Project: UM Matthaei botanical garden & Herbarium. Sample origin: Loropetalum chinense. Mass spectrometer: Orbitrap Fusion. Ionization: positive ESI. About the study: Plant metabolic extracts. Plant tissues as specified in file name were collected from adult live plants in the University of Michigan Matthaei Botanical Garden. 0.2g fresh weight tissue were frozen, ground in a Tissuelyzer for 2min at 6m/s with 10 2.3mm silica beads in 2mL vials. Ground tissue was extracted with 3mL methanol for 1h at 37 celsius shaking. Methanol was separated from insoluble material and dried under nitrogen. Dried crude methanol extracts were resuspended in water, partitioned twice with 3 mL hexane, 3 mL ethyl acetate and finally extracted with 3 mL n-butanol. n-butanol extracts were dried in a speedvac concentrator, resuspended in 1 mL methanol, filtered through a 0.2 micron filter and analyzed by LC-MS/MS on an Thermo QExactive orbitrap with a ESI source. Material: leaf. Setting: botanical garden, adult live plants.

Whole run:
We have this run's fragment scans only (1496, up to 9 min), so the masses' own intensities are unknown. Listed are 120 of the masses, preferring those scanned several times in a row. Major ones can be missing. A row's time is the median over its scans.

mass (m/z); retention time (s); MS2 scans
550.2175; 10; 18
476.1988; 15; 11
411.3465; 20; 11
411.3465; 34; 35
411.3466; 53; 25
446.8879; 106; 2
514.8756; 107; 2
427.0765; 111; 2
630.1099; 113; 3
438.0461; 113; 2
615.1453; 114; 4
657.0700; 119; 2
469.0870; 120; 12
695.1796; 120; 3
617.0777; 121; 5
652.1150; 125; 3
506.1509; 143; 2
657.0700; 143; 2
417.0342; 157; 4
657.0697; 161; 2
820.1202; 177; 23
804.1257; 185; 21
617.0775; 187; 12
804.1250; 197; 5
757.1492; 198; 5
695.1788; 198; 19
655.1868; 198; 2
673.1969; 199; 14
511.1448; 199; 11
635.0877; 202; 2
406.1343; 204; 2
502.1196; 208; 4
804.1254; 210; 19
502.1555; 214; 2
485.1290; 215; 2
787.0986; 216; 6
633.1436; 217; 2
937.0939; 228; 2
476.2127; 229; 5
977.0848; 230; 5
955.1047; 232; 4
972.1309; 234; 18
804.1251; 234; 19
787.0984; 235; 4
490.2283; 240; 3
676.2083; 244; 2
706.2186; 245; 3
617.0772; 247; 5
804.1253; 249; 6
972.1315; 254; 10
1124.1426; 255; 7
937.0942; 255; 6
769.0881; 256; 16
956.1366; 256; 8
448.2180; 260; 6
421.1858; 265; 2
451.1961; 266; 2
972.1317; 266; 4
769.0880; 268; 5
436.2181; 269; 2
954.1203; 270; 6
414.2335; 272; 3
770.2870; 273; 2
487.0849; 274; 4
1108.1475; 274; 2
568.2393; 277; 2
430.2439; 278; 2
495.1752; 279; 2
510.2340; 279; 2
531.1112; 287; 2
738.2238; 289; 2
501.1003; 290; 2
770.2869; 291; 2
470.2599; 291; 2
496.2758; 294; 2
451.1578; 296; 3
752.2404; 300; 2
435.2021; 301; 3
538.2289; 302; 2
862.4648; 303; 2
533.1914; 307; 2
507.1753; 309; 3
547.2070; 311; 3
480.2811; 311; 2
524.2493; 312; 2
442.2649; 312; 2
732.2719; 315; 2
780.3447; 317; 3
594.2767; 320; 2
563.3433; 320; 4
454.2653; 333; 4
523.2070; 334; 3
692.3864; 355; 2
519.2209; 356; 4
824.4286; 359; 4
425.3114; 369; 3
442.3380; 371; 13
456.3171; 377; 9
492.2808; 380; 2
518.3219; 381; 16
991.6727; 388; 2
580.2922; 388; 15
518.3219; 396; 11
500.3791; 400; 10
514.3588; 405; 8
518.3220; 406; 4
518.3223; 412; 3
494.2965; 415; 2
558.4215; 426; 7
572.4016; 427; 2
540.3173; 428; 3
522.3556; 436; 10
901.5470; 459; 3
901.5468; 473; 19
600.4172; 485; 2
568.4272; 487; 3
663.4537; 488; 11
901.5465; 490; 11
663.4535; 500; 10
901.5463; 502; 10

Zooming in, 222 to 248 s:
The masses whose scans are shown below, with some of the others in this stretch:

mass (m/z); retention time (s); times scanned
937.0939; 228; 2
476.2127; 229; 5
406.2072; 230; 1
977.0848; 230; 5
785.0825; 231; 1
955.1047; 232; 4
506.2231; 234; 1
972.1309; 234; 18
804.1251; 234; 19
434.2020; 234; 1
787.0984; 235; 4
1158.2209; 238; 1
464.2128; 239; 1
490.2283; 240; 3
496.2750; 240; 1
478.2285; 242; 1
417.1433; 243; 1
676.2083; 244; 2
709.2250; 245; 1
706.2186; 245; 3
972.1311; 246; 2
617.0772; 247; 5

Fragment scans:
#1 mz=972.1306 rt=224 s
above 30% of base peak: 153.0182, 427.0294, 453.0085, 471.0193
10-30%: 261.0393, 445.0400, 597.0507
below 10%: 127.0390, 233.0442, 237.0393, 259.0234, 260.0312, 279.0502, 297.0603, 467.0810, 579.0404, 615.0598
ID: Ion formula C41H34NO27+; adduct and structure open. (p = 0.94).
Peak assignments:
597.0507 = C27H17O16+
471.0193 = C21H11O13+
445.0400 = C20H13O12+
427.0294 = C20H11O11+
297.0603 = C13H13O8+
261.0393 = C13H9O6+
259.0234 = C13H7O6+
153.0182 = C7H5O4+
127.0390 = C6H7O3+

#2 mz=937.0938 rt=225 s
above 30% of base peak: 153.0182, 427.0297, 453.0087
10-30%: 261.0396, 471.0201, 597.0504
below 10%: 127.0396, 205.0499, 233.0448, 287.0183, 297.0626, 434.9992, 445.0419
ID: C41H29O26+; most likely C41H28O26 as [M+H]+. No structure assigned. (p = 0.82).
Possible structures for C41H28O26 [M+H]+ (probability):
O=C(OC1C(O)OC2COC(=O)c3cc4c(c(O)c3-c3c(cc(O)c(O)c3O)C(=O)OC2C1OC(=O)c1cc(O)c(O)c(O)c1)OC(=O)c1cc(O)c(O)c(O)c1O4)c1cc(O)c(O)c(O)c1 (in silico) 0.11
none of these 0.89
Peak assignments:
597.0504 = C27H17O16+
471.0201 = C21H11O13+
427.0297 = C20H11O11+
261.0396 = C13H9O6+
153.0182 = C7H5O4+
127.0396 = C6H7O3+

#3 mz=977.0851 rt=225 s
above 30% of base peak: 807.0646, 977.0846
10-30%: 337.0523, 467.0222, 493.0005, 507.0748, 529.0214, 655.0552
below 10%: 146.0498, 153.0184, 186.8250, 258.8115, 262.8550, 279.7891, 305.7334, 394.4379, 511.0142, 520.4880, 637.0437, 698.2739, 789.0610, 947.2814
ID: Tentatively O=C(OC1OC2COC(=O)c3cc(O)c(O)c(O)c3-c3c(cc(Oc4c(C(=O)O)cc(O)c(O)c4O)c(O)c3O)C(=O)OC2C(OC(=O)c2cc(O)c(O)c(O)c2)C1O)c1cc(O)c(O)c(O)c1 or a related isomer (C41H30O27, [M+Na]+). (p = 0.51). Class: Tannins. Another ion of the same compound would help confirm this.
Peak assignments:
977.0846 = C41H30NaO27+ (precursor)
807.0646 = C34H24NaO22+
655.0552 = C27H20NaO18+
637.0437 = C27H18NaO17+
467.0222 = C20H12NaO12+
153.0184 = C7H5O4+

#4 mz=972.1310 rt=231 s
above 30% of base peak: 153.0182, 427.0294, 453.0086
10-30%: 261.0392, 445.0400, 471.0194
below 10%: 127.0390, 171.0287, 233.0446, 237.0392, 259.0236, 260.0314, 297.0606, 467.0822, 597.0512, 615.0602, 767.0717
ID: Appears at about the same time as scan 3, and the two masses fit one molecule, C41H30O27, as [M+Na]+ there and [M+NH4]+ here. The ion is then C41H34NO27+.
Peak assignments:
471.0194 = C21H11O13+
445.0400 = C20H13O12+
427.0294 = C20H11O11+
297.0606 = C13H13O8+
261.0392 = C13H9O6+
153.0182 = C7H5O4+

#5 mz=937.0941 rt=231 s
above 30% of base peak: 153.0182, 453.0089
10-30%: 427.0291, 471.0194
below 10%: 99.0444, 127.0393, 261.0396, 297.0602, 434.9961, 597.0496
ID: Ion formula C41H29O26+; adduct and structure open. (p = 0.95).
Peak assignments:
471.0194 = C21H11O13+
427.0291 = C20H11O11+
297.0602 = C13H13O8+
153.0182 = C7H5O4+

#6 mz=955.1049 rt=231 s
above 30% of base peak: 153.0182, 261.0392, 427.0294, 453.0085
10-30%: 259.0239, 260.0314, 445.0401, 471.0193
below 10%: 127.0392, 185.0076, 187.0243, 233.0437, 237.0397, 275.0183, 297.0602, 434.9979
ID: Appears at about the same time as scan 3, and the two masses fit one molecule, C41H30O27, as [M+Na]+ there and [M+H]+ here. Tentatively O=C(OC1OC2COC(=O)c3cc(O)c(O)c(O)c3-c3c(cc(Oc4c(C(=O)O)cc(O)c(O)c4O)c(O)c3O)C(=O)OC2C(OC(=O)c2cc(O)c(O)c(O)c2)C1O)c1cc(O)c(O)c(O)c1 or a related isomer (C41H30O27, [M+H]+). (p = 0.52).
Peak assignments:
471.0193 = C21H11O13+
445.0401 = C20H13O12+
427.0294 = C20H11O11+
275.0183 = C13H7O7+
261.0392 = C13H9O6+
260.0314 = C13H8O6+•
259.0239 = C13H7O6+
185.0076 = C7H5O6+
153.0182 = C7H5O4+

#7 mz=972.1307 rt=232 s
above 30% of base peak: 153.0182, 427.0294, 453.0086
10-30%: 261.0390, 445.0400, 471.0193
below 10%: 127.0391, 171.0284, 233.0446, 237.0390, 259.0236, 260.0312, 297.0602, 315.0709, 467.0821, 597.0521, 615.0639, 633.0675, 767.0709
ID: Comes out with scan 3, and together they fit one molecule, C41H30O27, as [M+Na]+ there and [M+NH4]+ here. That would make the ion C41H34NO27+.
Peak assignments:
615.0639 = C27H19O17+
471.0193 = C21H11O13+
467.0821 = C20H19O13+
445.0400 = C20H13O12+
427.0294 = C20H11O11+
297.0602 = C13H13O8+
261.0390 = C13H9O6+
237.0390 = C11H9O6+
153.0182 = C7H5O4+

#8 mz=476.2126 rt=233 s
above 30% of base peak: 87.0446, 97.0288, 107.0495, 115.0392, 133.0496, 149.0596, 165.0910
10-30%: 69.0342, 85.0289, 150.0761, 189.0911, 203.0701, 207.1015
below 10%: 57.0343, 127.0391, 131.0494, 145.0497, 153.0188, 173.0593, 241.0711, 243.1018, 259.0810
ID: Level 3: related to the [M+NH4]+ ion of a known compound, CC(CCc1ccc(O)cc1)OC1OC(COC2OCC(O)(CO)C2O)C(O)C(O)C1O, with -H2 (-2.0157 Da). (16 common, 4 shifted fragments) That gives C21H30O11 ([M+NH4]+). The link is tentative.
Peak assignments:
243.1018 = C15H15O3+
203.0701 = C12H11O3+
189.0911 = C12H13O2+
173.0593 = C11H9O2+
150.0761 = C5H12NO4+
149.0596 = C9H9O2+
145.0497 = C6H9O4+
133.0496 = C5H9O4+
131.0494 = C9H7O+
127.0391 = C6H7O3+
115.0392 = C5H7O3+
107.0495 = C7H7O+
97.0288 = C5H5O2+
87.0446 = C4H7O2+
85.0289 = C4H5O2+
69.0342 = C4H5O+
57.0343 = C3H5O+

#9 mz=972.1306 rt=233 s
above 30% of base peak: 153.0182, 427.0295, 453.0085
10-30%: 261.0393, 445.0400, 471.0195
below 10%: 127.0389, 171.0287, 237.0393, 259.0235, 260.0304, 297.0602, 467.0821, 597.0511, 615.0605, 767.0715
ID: Elutes with scan 3, and the two masses fit one molecule, C41H30O27, as [M+Na]+ there and [M+NH4]+ here. The ion is then C41H34NO27+.
Peak assignments:
471.0195 = C21H11O13+
467.0821 = C20H19O13+
445.0400 = C20H13O12+
427.0295 = C20H11O11+
297.0602 = C13H13O8+
261.0393 = C13H9O6+
259.0235 = C13H7O6+
153.0182 = C7H5O4+

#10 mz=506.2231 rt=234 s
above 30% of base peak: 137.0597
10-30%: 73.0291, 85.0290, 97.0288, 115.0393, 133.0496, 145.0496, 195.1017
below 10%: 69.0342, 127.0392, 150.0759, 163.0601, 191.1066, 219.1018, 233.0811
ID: C22H36NO12+; most likely C22H32O12 as [M+NH4]+. No structure assigned. (p = 0.98). Class: Organooxygen compounds.
Peak assignments:
233.0811 = C13H13O4+
195.1017 = C11H15O3+
145.0496 = C6H9O4+
137.0597 = C8H9O2+
133.0496 = C5H9O4+
127.0392 = C6H7O3+
115.0393 = C5H7O3+
97.0288 = C5H5O2+
85.0290 = C4H5O2+
73.0291 = C3H5O2+

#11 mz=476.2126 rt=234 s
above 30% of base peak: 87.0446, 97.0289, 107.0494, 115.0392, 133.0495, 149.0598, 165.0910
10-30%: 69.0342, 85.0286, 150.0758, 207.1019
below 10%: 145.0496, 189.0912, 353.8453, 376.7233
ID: C21H34NO11+; most likely C21H30O11 as [M+NH4]+. No structure assigned. (p = 0.99).
Possible structures for C21H30O11 [M+NH4]+ (probability):
CC(=O)CCc1ccc(OC2OC(COC3OCC(O)(CO)C3O)C(O)C(O)C2O)cc1 (in silico) 0.12
CC(CCc1ccc(O)cc1)OC1OC(COC2OCC(O)(CO)C2O)C(O)C(=O)C1O 0.05
none of these 0.83
Peak assignments:
207.1019 = C12H15O3+
189.0912 = C12H13O2+
165.0910 = C10H13O2+
150.0758 = C5H12NO4+
149.0598 = C9H9O2+
145.0496 = C6H9O4+
133.0495 = C5H9O4+
115.0392 = C5H7O3+
107.0494 = C7H7O+
97.0289 = C5H5O2+
87.0446 = C4H7O2+
85.0286 = C4H5O2+
69.0342 = C4H5O+

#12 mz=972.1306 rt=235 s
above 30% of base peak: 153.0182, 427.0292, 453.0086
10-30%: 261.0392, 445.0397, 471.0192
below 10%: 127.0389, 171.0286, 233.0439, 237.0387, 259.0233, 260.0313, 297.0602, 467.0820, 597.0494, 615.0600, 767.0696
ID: Appears at about the same time as scan 3, and together they fit one molecule, C41H30O27, as [M+Na]+ there and [M+NH4]+ here. The ion is then C41H34NO27+.
Peak assignments:
471.0192 = C21H11O13+
467.0820 = C20H19O13+
445.0397 = C20H13O12+
427.0292 = C20H11O11+
297.0602 = C13H13O8+
261.0392 = C13H9O6+
153.0182 = C7H5O4+

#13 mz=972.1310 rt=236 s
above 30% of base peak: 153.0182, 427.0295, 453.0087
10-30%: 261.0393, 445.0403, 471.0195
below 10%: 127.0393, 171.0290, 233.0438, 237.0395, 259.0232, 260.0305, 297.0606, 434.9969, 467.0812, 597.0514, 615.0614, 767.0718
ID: Appears at about the same time as scan 3, and the two masses fit one molecule, C41H30O27, as [M+Na]+ there and [M+NH4]+ here. That would make the ion C41H34NO27+.
Peak assignments:
597.0514 = C27H17O16+
471.0195 = C21H11O13+
445.0403 = C20H13O12+
427.0295 = C20H11O11+
297.0606 = C13H13O8+
261.0393 = C13H9O6+
237.0395 = C11H9O6+
153.0182 = C7H5O4+

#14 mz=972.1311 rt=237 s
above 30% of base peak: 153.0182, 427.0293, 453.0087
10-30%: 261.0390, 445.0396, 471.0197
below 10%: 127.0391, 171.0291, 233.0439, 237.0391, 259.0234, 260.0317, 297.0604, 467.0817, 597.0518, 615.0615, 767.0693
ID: This mass peaks at the same time as that of scan 3, and together they fit one molecule, C41H30O27, as [M+Na]+ there and [M+NH4]+ here. The ion is then C41H34NO27+.
Peak assignments:
471.0197 = C21H11O13+
467.0817 = C20H19O13+
445.0396 = C20H13O12+
427.0293 = C20H11O11+
297.0604 = C13H13O8+
261.0390 = C13H9O6+
153.0182 = C7H5O4+

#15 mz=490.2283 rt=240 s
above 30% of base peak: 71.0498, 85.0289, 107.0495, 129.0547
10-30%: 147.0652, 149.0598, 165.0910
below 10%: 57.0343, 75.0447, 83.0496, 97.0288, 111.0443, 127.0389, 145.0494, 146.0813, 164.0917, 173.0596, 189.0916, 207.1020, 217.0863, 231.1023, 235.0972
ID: Tentatively Eugenol rutinoside, C=CCc1ccc(OC2OC(COC3OC(C)C(O)C(O)C3O)C(O)C(O)C2O)c(OC)c1 or a related isomer (C22H32O11, [M+NH4]+). (p = 0.52).
Possible structures for C22H32O11 [M+NH4]+ (probability):
Eugenol rutinoside, C=CCc1ccc(OC2OC(COC3OC(C)C(O)C(O)C3O)C(O)C(O)C2O)c(OC)c1 0.35
none of these 0.65
Peak assignments:
207.1020 = C12H15O3+
165.0910 = C10H13O2+
164.0917 = C6H14NO4+
149.0598 = C9H9O2+
147.0652 = C6H11O4+
129.0547 = C6H9O3+
127.0389 = C6H7O3+
111.0443 = C6H7O2+
107.0495 = C7H7O+
85.0289 = C4H5O2+
83.0496 = C5H7O+
75.0447 = C3H7O2+
71.0498 = C4H7O+
57.0343 = C3H5O+

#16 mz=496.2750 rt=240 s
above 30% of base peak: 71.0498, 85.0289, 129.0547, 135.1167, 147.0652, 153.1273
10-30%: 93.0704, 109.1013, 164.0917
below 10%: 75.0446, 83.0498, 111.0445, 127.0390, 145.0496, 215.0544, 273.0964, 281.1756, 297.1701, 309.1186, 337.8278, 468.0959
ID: C22H42NO11+; most likely C22H38O11 as [M+NH4]+. No structure assigned. (p = 0.97).
Peak assignments:
309.1186 = C12H21O9+
164.0917 = C6H14NO4+
153.1273 = C10H17O+
147.0652 = C6H11O4+
145.0496 = C6H9O4+
135.1167 = C10H15+
129.0547 = C6H9O3+
127.0390 = C6H7O3+
111.0445 = C6H7O2+
109.1013 = C8H13+
93.0704 = C7H9+
85.0289 = C4H5O2+
83.0498 = C5H7O+
75.0446 = C3H7O2+
71.0498 = C4H7O+

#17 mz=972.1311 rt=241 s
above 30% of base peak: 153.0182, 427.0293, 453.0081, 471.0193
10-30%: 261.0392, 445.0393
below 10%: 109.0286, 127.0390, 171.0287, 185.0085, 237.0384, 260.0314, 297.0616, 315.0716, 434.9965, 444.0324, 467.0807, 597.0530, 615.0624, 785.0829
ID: This mass peaks at the same time as that of scan 3, and together they fit one molecule, C41H30O27, as [M+Na]+ there and [M+NH4]+ here. So this ion is probably C41H34NO27+.
Peak assignments:
615.0624 = C27H19O17+
597.0530 = C27H17O16+
471.0193 = C21H11O13+
427.0293 = C20H11O11+
297.0616 = C13H13O8+
261.0392 = C13H9O6+
153.0182 = C7H5O4+
127.0390 = C6H7O3+

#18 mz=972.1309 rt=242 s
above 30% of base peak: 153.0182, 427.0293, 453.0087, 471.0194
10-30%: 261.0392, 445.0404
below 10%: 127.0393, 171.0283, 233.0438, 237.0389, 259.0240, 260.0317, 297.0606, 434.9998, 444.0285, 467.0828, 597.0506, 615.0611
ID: This mass peaks at the same time as that of scan 3, and together they fit one molecule, C41H30O27, as [M+Na]+ there and [M+NH4]+ here. That would make the ion C41H34NO27+.
Peak assignments:
615.0611 = C27H19O17+
597.0506 = C27H17O16+
471.0194 = C21H11O13+
467.0828 = C20H19O13+
445.0404 = C20H13O12+
427.0293 = C20H11O11+
297.0606 = C13H13O8+
261.0392 = C13H9O6+
153.0182 = C7H5O4+

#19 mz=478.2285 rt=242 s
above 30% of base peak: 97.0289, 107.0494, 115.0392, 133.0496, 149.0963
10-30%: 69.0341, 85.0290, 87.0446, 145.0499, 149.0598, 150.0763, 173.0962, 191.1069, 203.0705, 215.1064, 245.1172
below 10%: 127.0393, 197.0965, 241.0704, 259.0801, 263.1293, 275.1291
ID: [M+NH4]+ of C21H32O11; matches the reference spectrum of CC(CCc1ccc(O)cc1)OC1OC(COC2OCC(O)(CO)C2O)C(O)C(O)C1O. No standard was run, so an isomer is possible.
Peak assignments:
245.1172 = C15H17O3+
241.0704 = C11H13O6+
215.1064 = C14H15O2+
203.0705 = C12H11O3+
197.0965 = C14H13O+
191.1069 = C12H15O2+
173.0962 = C12H13O+
150.0763 = C5H12NO4+
149.0963 = C10H13O+
149.0598 = C9H9O2+
145.0499 = C6H9O4+
133.0496 = C5H9O4+
127.0393 = C6H7O3+
115.0392 = C5H7O3+
107.0494 = C7H7O+
97.0289 = C5H5O2+
87.0446 = C4H7O2+
85.0290 = C4H5O2+
69.0341 = C4H5O+

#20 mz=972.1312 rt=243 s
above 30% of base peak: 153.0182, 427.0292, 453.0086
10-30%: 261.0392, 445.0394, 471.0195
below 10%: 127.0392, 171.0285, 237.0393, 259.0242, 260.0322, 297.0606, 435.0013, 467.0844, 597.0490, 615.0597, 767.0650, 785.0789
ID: This mass peaks at the same time as that of scan 3, and together they fit one molecule, C41H30O27, as [M+Na]+ there and [M+NH4]+ here. That would make the ion C41H34NO27+.
Peak assignments:
471.0195 = C21H11O13+
427.0292 = C20H11O11+
297.0606 = C13H13O8+
261.0392 = C13H9O6+
153.0182 = C7H5O4+

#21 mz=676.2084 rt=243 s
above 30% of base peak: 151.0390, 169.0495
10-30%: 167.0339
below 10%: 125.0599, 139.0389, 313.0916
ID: C28H38NO18+; most likely C28H34O18 as [M+NH4]+. No structure assigned. (p = 0.96).
Peak assignments:
313.0916 = C14H17O8+
169.0495 = C8H9O4+
167.0339 = C8H7O4+
151.0390 = C8H7O3+
139.0389 = C7H7O3+
125.0599 = C7H9O2+

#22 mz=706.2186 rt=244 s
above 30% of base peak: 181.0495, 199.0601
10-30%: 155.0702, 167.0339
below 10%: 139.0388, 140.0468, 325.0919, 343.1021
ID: C29H40NO19+; most likely C29H36O19 as [M+NH4]+. No structure assigned. (p = 0.97). Class: Tannins.
Peak assignments:
343.1021 = C15H19O9+
199.0601 = C9H11O5+
181.0495 = C9H9O4+
167.0339 = C8H7O4+
155.0702 = C8H11O3+

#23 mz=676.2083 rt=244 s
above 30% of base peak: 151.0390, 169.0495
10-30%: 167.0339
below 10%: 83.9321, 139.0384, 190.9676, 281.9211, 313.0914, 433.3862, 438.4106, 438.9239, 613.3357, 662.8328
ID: C28H38NO18+; most likely C28H34O18 as [M+NH4]+. No structure assigned. (p = 0.96).
Peak assignments:
313.0914 = C14H17O8+
169.0495 = C8H9O4+
167.0339 = C8H7O4+
151.0390 = C8H7O3+

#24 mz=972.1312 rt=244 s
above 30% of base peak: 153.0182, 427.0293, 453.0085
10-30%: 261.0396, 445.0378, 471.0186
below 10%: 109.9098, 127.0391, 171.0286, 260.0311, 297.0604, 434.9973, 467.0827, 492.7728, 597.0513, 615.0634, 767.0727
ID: This mass peaks at the same time as that of scan 3, and together they fit one molecule, C41H30O27, as [M+Na]+ there and [M+NH4]+ here. The ion is then C41H34NO27+.
Peak assignments:
615.0634 = C27H19O17+
597.0513 = C27H17O16+
467.0827 = C20H19O13+
427.0293 = C20H11O11+
297.0604 = C13H13O8+
261.0396 = C13H9O6+
153.0182 = C7H5O4+

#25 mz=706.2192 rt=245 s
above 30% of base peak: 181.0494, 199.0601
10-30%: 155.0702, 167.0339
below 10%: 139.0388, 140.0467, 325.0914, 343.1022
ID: C29H40NO19+; most likely C29H36O19 as [M+NH4]+. No structure assigned. (p = 0.97).
Peak assignments:
343.1022 = C15H19O9+
199.0601 = C9H11O5+
181.0494 = C9H9O4+
167.0339 = C8H7O4+
155.0702 = C8H11O3+

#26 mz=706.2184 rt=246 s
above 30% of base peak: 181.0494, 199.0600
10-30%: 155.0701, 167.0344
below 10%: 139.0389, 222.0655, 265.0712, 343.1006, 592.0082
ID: C29H40NO19+; most likely C29H36O19 as [M+NH4]+. No structure assigned. (p = 0.97).
Peak assignments:
199.0600 = C9H11O5+
181.0494 = C9H9O4+
167.0344 = C8H7O4+
155.0701 = C8H11O3+

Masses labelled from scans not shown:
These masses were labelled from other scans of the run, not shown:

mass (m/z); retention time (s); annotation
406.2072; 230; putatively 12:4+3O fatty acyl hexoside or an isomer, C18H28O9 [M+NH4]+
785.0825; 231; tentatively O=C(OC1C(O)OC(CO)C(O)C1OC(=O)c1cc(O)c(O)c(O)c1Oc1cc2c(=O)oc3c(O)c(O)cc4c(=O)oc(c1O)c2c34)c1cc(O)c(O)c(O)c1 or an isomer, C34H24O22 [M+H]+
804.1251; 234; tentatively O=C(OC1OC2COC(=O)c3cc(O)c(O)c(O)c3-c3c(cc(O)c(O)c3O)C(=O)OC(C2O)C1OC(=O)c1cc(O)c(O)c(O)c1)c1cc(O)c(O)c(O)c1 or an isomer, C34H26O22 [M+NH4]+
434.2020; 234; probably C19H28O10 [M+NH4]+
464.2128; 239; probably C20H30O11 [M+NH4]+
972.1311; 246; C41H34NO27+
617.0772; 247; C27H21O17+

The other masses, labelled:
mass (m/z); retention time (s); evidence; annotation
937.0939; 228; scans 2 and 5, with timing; probably [M+H-H2O]+ of the molecule that gives 955.1047 (C41H30O27)
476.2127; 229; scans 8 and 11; probably C21H30O11 [M+NH4]+
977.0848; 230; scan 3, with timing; probably [M+Na]+ of the molecule that gives 955.1047 (C41H30O27)
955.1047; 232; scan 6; tentatively O=C(OC1OC2COC(=O)c3cc(O)c(O)c(O)c3-c3c(cc(Oc4c(C(=O)O)cc(O)c(O)c4O)c(O)c3O)C(=O)OC2C(OC(=O)c2cc(O)c(O)c(O)c2)C1O)c1cc(O)c(O)c(O)c1 or an isomer, C41H30O27 [M+H]+
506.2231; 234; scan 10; probably C22H32O12 [M+NH4]+
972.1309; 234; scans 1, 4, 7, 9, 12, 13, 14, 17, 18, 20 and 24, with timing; probably [M+NH4]+ of the molecule that gives 955.1047 (C41H30O27)
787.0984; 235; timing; probably [M+H]+ of the molecule that gives 804.1251 (C34H26O22)
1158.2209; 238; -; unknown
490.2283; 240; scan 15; tentatively Eugenol rutinoside or an isomer, C22H32O11 [M+NH4]+
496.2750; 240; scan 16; probably C22H38O11 [M+NH4]+
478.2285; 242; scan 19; putatively CC(CCc1ccc(O)cc1)OC1OC(COC2OCC(O)(CO)C2O)C(O)C(O)C1O or an isomer, C21H32O11 [M+NH4]+
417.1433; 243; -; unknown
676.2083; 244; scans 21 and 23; probably C28H34O18 [M+NH4]+
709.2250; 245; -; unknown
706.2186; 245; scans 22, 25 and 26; probably C29H36O19 [M+NH4]+

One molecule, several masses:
- At 232 s, 4 masses probably come from one molecule, tentatively O=C(OC1OC2COC(=O)c3cc(O)c(O)c(O)c3-c3c(cc(Oc4c(C(=O)O)cc(O)c(O)c4O)c(O)c3O)C(=O)OC2C(OC(=O)c2cc(O)c(O)c(O)c2)C1O)c1cc(O)c(O)c(O)c1 or an isomer (C41H30O27): 955.1047 [M+H]+, 977.0848 [M+Na]+, 972.1309 [M+NH4]+ and 937.0939 [M+H-H2O]+.
- At 234 s, 2 masses probably come from one molecule, tentatively O=C(OC1OC2COC(=O)c3cc(O)c(O)c(O)c3-c3c(cc(O)c(O)c3O)C(=O)OC(C2O)C1OC(=O)c1cc(O)c(O)c(O)c1)c1cc(O)c(O)c(O)c1 or an isomer (C34H26O22): 804.1251 [M+NH4]+ and 787.0984 [M+H]+.